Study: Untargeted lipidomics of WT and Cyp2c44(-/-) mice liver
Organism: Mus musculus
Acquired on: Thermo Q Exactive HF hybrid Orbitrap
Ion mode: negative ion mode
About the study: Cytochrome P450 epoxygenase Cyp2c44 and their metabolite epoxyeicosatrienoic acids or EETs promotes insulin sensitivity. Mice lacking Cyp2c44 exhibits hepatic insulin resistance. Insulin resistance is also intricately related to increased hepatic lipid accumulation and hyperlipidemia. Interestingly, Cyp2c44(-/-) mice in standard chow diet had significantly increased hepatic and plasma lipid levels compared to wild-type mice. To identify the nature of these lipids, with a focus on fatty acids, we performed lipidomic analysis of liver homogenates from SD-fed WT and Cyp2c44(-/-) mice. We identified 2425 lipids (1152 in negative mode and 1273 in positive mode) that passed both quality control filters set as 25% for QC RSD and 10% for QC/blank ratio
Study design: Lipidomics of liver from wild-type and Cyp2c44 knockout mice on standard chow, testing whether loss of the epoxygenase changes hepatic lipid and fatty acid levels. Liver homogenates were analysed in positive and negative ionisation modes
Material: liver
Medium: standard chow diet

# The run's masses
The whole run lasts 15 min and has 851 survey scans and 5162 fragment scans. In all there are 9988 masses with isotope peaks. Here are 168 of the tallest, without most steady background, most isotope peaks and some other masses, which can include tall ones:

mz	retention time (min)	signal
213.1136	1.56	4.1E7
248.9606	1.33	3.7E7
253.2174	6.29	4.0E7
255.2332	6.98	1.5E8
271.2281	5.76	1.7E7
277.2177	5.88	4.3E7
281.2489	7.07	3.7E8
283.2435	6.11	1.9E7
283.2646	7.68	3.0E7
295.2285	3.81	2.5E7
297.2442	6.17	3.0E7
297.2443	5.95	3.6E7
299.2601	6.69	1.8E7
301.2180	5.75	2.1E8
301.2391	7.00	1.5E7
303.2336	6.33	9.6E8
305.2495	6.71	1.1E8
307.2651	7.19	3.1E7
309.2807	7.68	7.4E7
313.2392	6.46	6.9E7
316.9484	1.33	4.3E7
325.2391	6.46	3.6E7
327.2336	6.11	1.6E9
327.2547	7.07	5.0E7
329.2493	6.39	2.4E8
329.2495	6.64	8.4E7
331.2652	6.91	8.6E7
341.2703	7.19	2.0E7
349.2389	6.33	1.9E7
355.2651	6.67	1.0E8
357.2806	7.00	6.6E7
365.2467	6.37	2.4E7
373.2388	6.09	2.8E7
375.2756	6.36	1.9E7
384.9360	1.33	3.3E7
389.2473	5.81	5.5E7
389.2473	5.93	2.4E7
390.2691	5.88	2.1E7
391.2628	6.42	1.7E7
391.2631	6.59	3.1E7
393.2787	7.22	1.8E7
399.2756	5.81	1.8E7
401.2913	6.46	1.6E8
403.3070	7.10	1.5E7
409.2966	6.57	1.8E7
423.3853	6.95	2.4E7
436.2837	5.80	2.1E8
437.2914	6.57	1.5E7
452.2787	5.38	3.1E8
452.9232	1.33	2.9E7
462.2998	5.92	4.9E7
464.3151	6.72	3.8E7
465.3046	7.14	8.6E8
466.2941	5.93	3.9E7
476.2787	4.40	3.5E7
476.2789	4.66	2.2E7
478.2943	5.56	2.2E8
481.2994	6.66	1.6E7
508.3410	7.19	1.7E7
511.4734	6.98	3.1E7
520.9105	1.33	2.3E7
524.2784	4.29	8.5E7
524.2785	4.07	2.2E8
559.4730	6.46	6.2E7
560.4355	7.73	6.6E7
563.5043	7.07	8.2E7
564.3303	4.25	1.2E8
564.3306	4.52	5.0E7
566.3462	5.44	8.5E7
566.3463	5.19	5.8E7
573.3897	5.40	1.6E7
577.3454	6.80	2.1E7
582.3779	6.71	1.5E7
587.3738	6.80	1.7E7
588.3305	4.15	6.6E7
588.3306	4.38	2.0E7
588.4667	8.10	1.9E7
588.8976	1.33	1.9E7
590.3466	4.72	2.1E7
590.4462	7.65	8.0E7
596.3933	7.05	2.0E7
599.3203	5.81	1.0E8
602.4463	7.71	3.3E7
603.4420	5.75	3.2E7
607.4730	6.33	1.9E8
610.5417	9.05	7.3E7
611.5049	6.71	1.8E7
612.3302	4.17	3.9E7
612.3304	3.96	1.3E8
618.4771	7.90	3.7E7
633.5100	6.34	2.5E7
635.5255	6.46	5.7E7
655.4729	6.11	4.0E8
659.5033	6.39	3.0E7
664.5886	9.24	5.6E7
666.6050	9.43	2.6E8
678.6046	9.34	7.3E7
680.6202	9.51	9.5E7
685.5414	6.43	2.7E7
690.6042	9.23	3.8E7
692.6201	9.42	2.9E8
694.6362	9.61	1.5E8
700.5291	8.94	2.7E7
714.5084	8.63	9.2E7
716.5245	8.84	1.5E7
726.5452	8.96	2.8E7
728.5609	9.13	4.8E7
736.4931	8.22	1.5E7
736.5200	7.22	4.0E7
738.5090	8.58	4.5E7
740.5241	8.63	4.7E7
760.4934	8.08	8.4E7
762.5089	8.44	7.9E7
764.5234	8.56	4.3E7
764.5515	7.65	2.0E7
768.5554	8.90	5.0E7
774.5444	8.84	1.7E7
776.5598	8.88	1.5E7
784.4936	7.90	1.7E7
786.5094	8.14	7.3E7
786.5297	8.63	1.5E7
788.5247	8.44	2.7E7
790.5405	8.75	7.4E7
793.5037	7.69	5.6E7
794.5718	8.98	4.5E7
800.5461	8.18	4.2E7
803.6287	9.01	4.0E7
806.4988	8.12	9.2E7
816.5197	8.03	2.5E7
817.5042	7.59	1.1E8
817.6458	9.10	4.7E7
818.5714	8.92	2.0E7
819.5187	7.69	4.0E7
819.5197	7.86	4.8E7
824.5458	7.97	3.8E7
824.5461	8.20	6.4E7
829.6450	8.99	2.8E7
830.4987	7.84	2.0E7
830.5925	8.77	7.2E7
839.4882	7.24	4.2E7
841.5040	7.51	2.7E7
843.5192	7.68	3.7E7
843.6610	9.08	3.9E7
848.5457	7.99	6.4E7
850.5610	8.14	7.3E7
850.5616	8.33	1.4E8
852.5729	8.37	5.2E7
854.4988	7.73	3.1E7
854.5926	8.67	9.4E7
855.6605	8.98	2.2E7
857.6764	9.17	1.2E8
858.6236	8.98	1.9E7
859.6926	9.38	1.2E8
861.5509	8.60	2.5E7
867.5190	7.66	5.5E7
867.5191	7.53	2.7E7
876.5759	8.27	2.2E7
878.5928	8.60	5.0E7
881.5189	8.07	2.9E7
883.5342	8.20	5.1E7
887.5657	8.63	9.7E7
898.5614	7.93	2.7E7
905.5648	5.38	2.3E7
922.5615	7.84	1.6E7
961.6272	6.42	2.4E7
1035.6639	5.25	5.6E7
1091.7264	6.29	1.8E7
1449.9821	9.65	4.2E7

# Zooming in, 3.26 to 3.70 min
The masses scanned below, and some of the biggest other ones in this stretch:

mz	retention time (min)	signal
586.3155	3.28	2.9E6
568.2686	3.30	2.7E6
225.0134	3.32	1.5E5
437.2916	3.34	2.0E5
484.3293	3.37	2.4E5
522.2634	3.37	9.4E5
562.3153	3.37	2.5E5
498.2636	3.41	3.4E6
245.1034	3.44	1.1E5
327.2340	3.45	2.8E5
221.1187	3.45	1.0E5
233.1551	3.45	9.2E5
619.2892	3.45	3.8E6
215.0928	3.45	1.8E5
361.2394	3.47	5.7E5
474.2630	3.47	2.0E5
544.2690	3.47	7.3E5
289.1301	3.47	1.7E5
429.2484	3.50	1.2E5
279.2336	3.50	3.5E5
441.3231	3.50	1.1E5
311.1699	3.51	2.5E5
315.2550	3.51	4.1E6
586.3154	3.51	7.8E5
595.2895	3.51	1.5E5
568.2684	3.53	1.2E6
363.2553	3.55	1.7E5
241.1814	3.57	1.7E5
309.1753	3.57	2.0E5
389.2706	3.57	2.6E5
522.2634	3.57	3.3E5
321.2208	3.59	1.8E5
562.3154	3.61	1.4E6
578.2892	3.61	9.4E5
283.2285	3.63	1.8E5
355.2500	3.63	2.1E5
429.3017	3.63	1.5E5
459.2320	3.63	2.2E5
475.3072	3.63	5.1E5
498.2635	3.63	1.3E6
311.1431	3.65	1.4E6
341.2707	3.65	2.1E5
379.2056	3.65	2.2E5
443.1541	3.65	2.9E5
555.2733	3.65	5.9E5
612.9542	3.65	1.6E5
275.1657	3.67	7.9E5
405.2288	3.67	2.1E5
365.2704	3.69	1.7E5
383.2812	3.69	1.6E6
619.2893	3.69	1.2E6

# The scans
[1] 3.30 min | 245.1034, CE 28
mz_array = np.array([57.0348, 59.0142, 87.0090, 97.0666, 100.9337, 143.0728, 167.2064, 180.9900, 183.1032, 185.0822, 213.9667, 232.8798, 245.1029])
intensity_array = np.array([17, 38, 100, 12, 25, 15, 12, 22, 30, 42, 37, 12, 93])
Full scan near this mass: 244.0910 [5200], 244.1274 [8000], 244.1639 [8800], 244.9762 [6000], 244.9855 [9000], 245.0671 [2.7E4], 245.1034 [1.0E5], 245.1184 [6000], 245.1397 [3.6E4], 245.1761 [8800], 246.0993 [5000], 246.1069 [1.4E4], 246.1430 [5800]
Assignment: Ion formula C11H17O6-; adduct and structure open. Estimated probability 1.00.
Peaks: 57.0348 = C3H5O-; 59.0142 = C2H3O2-; 87.0090 = C3H3O3-; 97.0666 = C6H9O-; 183.1032 = C10H15O3-; 185.0822 = C9H13O4-; 245.1029 = C11H17O6- precursor

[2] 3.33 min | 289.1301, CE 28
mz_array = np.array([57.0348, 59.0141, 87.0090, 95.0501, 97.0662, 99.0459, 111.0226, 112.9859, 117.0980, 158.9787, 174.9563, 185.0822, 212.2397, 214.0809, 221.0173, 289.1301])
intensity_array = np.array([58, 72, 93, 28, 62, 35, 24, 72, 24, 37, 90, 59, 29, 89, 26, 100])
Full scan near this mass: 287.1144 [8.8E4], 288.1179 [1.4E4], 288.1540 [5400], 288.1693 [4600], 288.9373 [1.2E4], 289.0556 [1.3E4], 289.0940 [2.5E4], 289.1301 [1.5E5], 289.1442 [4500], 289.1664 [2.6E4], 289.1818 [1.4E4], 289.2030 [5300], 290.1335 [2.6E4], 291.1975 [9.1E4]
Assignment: Probably not a sample metabolite as such: magnesium adduct ion, MgC12H24NO3Cl-. Estimated probability 0.54.

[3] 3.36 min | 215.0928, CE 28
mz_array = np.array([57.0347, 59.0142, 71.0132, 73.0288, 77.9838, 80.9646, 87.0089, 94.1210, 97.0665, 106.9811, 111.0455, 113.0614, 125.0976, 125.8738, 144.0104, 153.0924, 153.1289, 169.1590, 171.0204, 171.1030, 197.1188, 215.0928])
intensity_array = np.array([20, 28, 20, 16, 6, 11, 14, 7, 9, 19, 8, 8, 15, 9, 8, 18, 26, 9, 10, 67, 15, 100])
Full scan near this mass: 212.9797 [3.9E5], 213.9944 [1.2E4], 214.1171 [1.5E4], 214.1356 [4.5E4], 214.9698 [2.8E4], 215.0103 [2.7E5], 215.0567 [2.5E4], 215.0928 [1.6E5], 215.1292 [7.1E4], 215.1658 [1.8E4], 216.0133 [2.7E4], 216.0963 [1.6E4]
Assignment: Ion formula C10H15O5-; adduct and structure open. Estimated probability 1.00.
Peaks: 57.0347 = C3H5O-; 59.0142 = C2H3O2-; 71.0132 = C3H3O2-; 73.0288 = C3H5O2-; 87.0089 = C3H3O3-; 97.0665 = C6H9O-; 111.0455 = C6H7O2-; 113.0614 = C6H9O2-; 125.0976 = C8H13O-; 153.0924 = C9H13O2-; 171.1030 = C9H15O3-; 215.0928 = C10H15O5- precursor

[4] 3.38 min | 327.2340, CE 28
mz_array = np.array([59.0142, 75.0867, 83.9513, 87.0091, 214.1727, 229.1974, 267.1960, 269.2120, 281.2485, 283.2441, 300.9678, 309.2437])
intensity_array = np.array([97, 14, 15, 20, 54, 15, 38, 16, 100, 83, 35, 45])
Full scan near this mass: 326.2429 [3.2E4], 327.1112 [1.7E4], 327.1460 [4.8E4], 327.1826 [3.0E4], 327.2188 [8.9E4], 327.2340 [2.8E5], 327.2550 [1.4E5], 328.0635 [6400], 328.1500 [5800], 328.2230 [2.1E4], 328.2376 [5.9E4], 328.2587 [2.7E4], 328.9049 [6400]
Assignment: Ion formula C22H31O2-; adduct and structure open. The spectrum may be mixed.

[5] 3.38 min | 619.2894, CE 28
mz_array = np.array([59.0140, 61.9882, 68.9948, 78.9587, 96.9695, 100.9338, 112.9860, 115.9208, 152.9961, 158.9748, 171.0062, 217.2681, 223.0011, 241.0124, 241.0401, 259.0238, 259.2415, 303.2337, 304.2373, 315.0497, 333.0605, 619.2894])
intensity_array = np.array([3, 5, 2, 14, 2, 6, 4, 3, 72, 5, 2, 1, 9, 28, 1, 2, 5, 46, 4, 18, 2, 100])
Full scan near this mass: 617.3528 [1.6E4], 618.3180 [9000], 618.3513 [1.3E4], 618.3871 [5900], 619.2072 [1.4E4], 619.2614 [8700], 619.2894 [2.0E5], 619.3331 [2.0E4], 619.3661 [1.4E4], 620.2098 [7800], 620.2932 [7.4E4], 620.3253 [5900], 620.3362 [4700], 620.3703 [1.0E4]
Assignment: lysophosphatidylinositol; LPI 20:4; C29H49O12P; [M-H]-.
Peaks: 78.9587 = O3P-; 152.9961 = C3H6O5P-; 223.0011 = C6H8O7P-; 241.0124 = C6H10O8P-; 303.2337 = C20H31O2-; 315.0497 = C9H16O10P-; 619.2894 = C29H48O12P- precursor

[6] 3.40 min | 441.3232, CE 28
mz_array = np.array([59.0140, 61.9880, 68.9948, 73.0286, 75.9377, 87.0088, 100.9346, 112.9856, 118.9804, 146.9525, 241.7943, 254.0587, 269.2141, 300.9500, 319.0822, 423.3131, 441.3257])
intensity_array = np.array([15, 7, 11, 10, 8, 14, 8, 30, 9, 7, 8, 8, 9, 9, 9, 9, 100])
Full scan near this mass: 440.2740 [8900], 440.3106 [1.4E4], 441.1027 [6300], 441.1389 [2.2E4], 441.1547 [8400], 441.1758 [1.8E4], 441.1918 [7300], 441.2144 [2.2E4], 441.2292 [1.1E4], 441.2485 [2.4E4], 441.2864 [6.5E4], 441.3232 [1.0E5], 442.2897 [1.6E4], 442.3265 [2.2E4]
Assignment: Losses from the precursor: H2O to 423.3131. Fragments with one fitting formula: 87.0088 C3H3O3-, 59.0140 C2H3O2-. No formula scored well. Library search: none. The spectrum may be mixed.

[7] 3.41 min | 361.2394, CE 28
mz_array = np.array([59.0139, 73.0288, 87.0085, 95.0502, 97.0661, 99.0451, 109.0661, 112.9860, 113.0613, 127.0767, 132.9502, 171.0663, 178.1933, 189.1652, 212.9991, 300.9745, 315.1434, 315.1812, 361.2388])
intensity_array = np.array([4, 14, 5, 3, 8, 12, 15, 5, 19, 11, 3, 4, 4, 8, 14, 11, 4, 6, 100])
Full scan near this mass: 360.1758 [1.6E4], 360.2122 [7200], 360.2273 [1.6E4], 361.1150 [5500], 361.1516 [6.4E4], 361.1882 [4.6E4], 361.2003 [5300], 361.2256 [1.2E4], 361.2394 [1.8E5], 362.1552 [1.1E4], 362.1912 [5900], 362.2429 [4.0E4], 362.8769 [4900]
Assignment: C22H33O4-; most likely C22H34O4 as [M-H]-. No structure assigned. Estimated probability 0.95. Likely class: Fatty Acyls.
Peaks: 59.0139 = C2H3O2-; 73.0288 = C3H5O2-; 87.0085 = C3H3O3-; 95.0502 = C6H7O-; 97.0661 = C6H9O-; 99.0451 = C5H7O2-; 109.0661 = C7H9O-; 113.0613 = C6H9O2-; 127.0767 = C7H11O2-; 171.0663 = C8H11O4-; 189.1652 = C14H21-; 361.2388 = C22H33O4- precursor

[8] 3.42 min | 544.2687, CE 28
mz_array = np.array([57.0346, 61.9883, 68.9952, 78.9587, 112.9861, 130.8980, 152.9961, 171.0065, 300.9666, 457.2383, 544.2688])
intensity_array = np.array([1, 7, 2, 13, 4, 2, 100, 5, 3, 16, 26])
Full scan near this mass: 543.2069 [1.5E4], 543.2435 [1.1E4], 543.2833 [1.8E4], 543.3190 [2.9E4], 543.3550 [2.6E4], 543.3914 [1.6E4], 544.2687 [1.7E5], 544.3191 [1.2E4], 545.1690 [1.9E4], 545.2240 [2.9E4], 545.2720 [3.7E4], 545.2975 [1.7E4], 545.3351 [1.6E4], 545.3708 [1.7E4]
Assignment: Ion formula C26H43NO9P-; adduct and structure open. Estimated probability 1.00. Likely class: Glycerophospholipids.
Peaks: 78.9587 = O3P-; 152.9961 = C3H6O5P-; 171.0065 = C3H8O6P-; 457.2383 = C23H38O7P-; 544.2688 = C26H43NO9P- precursor

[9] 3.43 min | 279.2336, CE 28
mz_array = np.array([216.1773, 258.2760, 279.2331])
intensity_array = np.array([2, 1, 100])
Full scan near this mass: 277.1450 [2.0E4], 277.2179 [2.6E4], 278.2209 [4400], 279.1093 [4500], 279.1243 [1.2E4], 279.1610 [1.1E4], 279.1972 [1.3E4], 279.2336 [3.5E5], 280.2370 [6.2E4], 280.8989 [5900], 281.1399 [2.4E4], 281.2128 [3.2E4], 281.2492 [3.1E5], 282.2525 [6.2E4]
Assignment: Ion formula C18H31O2-; adduct and structure open. This scan alone may not settle the call.

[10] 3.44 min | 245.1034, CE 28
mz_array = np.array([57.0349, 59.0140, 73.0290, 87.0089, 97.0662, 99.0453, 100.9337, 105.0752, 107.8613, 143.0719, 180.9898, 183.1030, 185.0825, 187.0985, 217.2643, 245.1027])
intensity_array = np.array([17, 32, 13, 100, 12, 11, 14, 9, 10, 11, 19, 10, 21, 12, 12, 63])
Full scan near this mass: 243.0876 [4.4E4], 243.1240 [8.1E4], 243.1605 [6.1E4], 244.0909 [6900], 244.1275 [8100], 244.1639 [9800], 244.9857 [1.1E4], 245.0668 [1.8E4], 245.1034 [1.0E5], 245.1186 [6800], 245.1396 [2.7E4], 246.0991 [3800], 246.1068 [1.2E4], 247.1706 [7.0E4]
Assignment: Ion formula C11H17O6-; adduct and structure open. Estimated probability 1.00.
Peaks: 57.0349 = C3H5O-; 59.0140 = C2H3O2-; 73.0290 = C3H5O2-; 87.0089 = C3H3O3-; 97.0662 = C6H9O-; 99.0453 = C5H7O2-; 143.0719 = C7H11O3-; 183.1030 = C10H15O3-; 185.0825 = C9H13O4-; 187.0985 = C9H15O4-; 245.1027 = C11H17O6- precursor

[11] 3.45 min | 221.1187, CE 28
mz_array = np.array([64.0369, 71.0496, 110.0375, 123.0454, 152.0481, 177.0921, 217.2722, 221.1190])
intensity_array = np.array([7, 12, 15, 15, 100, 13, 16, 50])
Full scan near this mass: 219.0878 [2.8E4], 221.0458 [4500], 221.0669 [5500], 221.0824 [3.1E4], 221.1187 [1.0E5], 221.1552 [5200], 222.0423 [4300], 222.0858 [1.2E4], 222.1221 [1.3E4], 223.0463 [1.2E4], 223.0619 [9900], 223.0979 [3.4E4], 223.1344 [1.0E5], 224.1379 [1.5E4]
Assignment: Ion formula C13H17O3-; adduct and structure open. Estimated probability 0.99.
Peaks: 71.0496 = C4H7O-; 110.0375 = C6H6O2-•; 123.0454 = C7H7O2-; 152.0481 = C8H8O3-•; 177.0921 = C11H13O2-; 221.1190 = C13H17O3- precursor

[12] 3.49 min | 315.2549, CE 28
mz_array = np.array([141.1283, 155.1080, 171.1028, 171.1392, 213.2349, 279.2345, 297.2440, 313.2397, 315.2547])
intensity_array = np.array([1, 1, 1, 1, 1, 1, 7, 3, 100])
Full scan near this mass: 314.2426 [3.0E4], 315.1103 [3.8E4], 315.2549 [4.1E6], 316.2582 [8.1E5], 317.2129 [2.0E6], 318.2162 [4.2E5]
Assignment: [M-H]- of 9,10-Dihydroxystearic acid (C18H36O4); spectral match. CCCCCCCCC(O)C(O)CCCCCCCC(=O)O Chain isomers are possible.
Peaks: 141.1283 = C9H17O-; 155.1080 = C9H15O2-; 171.1028 = C9H15O3-; 171.1392 = C10H19O2-; 279.2345 = C18H31O2-; 297.2440 = C18H33O3-; 315.2547 = C18H35O4- precursor

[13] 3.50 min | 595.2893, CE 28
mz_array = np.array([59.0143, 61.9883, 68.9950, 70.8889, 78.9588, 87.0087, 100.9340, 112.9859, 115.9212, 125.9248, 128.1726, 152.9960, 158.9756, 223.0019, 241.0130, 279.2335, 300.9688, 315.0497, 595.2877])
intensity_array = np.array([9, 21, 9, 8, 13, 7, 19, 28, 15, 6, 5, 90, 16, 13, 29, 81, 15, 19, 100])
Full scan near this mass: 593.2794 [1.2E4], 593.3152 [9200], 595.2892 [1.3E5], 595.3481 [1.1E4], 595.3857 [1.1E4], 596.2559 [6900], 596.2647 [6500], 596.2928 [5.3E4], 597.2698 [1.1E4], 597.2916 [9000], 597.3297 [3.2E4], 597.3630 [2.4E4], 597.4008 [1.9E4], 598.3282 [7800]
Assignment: Fragments are those of a lysophosphatidylinositol. Mass fits LPI 18:2, C27H49O12P, as [M-H]-.
Peaks: 59.0143 = C2H3O2-; 78.9588 = O3P-; 87.0087 = C3H3O3-; 152.9960 = C3H6O5P-; 223.0019 = C6H8O7P-; 241.0130 = C6H10O8P-; 279.2335 = C18H31O2-; 315.0497 = C9H16O10P-; 595.2877 = C27H48O12P- precursor

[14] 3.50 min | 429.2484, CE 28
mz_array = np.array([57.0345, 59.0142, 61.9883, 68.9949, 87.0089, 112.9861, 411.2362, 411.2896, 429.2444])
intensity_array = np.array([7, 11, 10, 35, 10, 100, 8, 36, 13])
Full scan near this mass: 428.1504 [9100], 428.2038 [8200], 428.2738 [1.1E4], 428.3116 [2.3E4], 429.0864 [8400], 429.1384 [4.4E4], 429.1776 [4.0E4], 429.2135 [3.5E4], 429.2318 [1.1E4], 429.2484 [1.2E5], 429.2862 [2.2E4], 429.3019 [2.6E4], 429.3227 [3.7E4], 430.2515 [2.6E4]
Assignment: Best ion formula, uncertain: C20H36F3O6-. Another ion of the same compound would help confirm this. Estimated probability 0.74. The spectrum may be mixed.
Peaks: 57.0345 = C3H5O-; 59.0142 = C2H3O2-; 87.0089 = C3H3O3-; 112.9861 = C2F3O2-; 411.2362 = C20H34F3O5-; 429.2444 = C20H36F3O6- precursor

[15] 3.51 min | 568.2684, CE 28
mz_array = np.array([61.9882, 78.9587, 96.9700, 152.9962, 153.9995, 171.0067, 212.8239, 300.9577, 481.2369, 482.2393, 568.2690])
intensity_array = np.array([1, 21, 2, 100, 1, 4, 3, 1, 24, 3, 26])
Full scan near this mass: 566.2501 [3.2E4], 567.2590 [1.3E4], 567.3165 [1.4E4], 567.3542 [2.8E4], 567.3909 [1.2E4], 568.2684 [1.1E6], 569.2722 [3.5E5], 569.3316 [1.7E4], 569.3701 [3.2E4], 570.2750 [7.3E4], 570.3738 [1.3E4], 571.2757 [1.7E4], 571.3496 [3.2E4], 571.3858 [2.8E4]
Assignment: Ion formula C28H43NO9P-; adduct and structure open. Estimated probability 1.00. Likely class: Glycerophospholipids.
Peaks: 78.9587 = O3P-; 152.9962 = C3H6O5P-; 171.0067 = C3H8O6P-; 481.2369 = C25H38O7P-; 568.2690 = C28H43NO9P- precursor

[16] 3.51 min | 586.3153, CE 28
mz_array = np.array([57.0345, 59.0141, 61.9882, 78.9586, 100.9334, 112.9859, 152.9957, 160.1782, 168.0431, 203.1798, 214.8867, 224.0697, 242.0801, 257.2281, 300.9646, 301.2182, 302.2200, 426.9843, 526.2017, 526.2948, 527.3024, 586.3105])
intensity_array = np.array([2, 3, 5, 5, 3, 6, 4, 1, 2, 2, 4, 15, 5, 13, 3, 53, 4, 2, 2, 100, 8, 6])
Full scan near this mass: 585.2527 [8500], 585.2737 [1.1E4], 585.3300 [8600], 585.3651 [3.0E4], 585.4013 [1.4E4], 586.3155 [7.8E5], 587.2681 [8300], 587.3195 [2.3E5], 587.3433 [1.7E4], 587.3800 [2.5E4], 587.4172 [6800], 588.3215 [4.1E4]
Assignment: Lipid: LPC 20:5 (C28H48NO7P, [M+HCOO]-).
Peaks: 78.9586 = O3P-; 152.9957 = C3H6O5P-; 224.0697 = C7H15NO5P-; 242.0801 = C7H17NO6P-; 257.2281 = C19H29-; 301.2182 = C20H29O2-; 526.2948 = C27H45NO7P-; 586.3105 = C29H49NO9P- precursor

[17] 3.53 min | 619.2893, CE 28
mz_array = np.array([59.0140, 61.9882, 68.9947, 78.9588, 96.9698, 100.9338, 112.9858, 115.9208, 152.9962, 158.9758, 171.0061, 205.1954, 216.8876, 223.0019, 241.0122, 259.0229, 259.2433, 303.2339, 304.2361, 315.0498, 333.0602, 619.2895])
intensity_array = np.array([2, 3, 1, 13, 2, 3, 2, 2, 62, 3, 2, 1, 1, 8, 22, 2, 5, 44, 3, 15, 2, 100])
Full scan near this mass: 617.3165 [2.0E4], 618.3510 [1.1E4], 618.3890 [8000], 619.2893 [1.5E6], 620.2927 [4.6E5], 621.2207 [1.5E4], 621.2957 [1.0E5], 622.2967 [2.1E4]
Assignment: [M-H]- of LPI 20:4, C29H49O12P (rule-based lipid annotation).
Peaks: 59.0140 = C2H3O2-; 78.9588 = O3P-; 152.9962 = C3H6O5P-; 223.0019 = C6H8O7P-; 241.0122 = C6H10O8P-; 259.0229 = C6H12O9P-; 259.2433 = C19H31-; 303.2339 = C20H31O2-; 315.0498 = C9H16O10P-; 619.2895 = C29H48O12P- precursor

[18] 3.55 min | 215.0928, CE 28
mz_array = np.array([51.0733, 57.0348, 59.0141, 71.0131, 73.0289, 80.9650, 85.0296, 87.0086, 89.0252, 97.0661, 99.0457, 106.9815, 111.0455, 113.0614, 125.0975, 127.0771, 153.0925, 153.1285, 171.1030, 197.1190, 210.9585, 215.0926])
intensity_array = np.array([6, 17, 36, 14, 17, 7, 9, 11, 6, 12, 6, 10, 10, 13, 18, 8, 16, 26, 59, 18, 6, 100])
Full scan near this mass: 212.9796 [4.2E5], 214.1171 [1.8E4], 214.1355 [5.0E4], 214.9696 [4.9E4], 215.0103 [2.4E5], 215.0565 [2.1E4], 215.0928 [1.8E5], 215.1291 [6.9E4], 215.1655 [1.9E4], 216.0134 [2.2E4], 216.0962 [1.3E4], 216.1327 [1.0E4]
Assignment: Ion formula C10H15O5-; adduct and structure open. Estimated probability 1.00.
Peaks: 57.0348 = C3H5O-; 59.0141 = C2H3O2-; 71.0131 = C3H3O2-; 73.0289 = C3H5O2-; 85.0296 = C4H5O2-; 87.0086 = C3H3O3-; 89.0252 = C3H5O3-; 97.0661 = C6H9O-; 99.0457 = C5H7O2-; 111.0455 = C6H7O2-; 113.0614 = C6H9O2-; 125.0975 = C8H13O-; 127.0771 = C7H11O2-; 153.0925 = C9H13O2-; 171.1030 = C9H15O3-; 215.0926 = C10H15O5- precursor

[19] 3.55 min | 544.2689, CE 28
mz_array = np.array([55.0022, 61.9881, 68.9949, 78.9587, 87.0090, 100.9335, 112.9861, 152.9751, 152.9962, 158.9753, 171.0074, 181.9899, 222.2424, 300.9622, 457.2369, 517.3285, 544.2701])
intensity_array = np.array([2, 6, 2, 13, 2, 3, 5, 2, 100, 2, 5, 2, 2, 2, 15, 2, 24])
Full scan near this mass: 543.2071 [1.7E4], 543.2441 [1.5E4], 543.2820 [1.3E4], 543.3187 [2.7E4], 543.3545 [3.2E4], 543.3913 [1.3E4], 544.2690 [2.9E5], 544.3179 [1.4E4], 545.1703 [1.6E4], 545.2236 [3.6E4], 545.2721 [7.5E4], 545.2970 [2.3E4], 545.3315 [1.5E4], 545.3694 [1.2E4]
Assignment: Ion formula C26H43NO9P-; adduct and structure open. Estimated probability 1.00. Likely class: Glycerophospholipids.
Peaks: 78.9587 = O3P-; 152.9962 = C3H6O5P-; 171.0074 = C3H8O6P-; 457.2369 = C23H38O7P-; 544.2701 = C26H43NO9P- precursor

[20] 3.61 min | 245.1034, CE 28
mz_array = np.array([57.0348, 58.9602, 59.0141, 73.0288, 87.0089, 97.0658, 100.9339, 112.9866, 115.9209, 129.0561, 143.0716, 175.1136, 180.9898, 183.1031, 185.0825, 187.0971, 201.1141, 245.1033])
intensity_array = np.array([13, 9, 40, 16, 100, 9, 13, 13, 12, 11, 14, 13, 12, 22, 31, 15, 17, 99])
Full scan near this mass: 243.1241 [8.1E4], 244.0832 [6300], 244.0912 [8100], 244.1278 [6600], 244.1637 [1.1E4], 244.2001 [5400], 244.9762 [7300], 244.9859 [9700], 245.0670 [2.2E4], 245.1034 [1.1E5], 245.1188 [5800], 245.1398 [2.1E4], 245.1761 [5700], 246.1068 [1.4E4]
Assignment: Ion formula C11H17O6-; adduct and structure open. Estimated probability 1.00.
Peaks: 57.0348 = C3H5O-; 59.0141 = C2H3O2-; 73.0288 = C3H5O2-; 87.0089 = C3H3O3-; 97.0658 = C6H9O-; 129.0561 = C6H9O3-; 143.0716 = C7H11O3-; 183.1031 = C10H15O3-; 185.0825 = C9H13O4-; 187.0971 = C9H15O4-; 201.1141 = C10H17O4-; 245.1033 = C11H17O6- precursor

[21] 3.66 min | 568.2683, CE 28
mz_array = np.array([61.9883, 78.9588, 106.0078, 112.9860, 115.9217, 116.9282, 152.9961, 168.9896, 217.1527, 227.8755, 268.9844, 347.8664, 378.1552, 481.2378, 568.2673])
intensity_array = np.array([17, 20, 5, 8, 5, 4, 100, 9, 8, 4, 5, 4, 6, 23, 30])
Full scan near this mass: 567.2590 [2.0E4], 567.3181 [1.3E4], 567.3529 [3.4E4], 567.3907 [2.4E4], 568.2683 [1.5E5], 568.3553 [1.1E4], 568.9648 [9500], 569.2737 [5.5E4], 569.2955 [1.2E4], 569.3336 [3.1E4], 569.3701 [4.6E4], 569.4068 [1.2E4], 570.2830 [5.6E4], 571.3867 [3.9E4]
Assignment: Ion formula C28H43NO9P-; adduct and structure open. Estimated probability 1.00. Likely class: Glycerophospholipids.
Peaks: 78.9588 = O3P-; 152.9961 = C3H6O5P-; 481.2378 = C25H38O7P-; 568.2673 = C28H43NO9P- precursor

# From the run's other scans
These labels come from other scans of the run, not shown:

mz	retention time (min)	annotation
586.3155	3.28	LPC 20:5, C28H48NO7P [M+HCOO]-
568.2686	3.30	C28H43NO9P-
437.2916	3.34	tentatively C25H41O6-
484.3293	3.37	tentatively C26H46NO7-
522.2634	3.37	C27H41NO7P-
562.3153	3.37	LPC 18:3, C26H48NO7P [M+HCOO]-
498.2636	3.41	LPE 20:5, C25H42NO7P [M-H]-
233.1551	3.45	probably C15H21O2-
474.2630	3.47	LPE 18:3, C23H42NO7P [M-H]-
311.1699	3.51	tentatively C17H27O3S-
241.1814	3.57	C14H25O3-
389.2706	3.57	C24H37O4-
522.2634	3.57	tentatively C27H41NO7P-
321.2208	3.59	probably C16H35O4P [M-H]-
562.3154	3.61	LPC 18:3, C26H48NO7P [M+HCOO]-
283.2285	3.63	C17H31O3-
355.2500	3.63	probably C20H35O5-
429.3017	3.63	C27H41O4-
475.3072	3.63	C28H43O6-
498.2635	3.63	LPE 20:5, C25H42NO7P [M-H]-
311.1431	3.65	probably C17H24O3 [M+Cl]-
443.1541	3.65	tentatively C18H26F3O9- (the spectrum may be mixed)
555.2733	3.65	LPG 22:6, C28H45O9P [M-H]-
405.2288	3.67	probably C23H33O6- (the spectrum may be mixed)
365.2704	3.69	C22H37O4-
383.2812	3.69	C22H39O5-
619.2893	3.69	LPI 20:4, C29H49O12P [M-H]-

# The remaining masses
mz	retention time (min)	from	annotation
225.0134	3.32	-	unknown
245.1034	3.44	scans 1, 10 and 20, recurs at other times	C11H17O6- (perhaps background, or a peak's tail)
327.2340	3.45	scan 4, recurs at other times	probably C22H31O2- (the spectrum may be mixed) (perhaps background, or a peak's tail)
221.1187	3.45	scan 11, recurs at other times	C13H17O3- (perhaps background, or a peak's tail)
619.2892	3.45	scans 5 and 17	LPI 20:4, C29H49O12P [M-H]-
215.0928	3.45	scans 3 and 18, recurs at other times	C10H15O5- (perhaps background, or a peak's tail)
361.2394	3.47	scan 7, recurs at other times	probably C22H34O4 [M-H]- (perhaps background, or a peak's tail)
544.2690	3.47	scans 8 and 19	C26H43NO9P-
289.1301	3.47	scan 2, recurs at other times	probably a magnesium adduct ion (perhaps background, or a peak's tail)
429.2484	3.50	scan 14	tentatively C20H36F3O6- (the spectrum may be mixed)
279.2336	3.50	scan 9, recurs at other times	probably C18H31O2- (perhaps background, or a peak's tail)
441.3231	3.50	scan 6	unknown
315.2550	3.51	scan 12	putatively 9,10-Dihydroxystearic acid or an isomer, C18H36O4 [M-H]-
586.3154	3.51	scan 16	LPC 20:5, C28H48NO7P [M+HCOO]-
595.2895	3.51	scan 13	LPI 18:2, C27H49O12P [M-H]-
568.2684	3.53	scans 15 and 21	C28H43NO9P-
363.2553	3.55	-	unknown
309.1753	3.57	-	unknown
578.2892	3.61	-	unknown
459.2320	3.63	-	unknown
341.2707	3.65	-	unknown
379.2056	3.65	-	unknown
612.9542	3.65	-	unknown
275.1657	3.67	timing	probably [M-H]- of the molecule that gives 311.1431 (C17H24O3)

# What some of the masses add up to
- At 3.65 min, 2 masses probably come from one molecule, C17H24O3: 311.1431 [M+Cl]- and 275.1657 [M-H]-.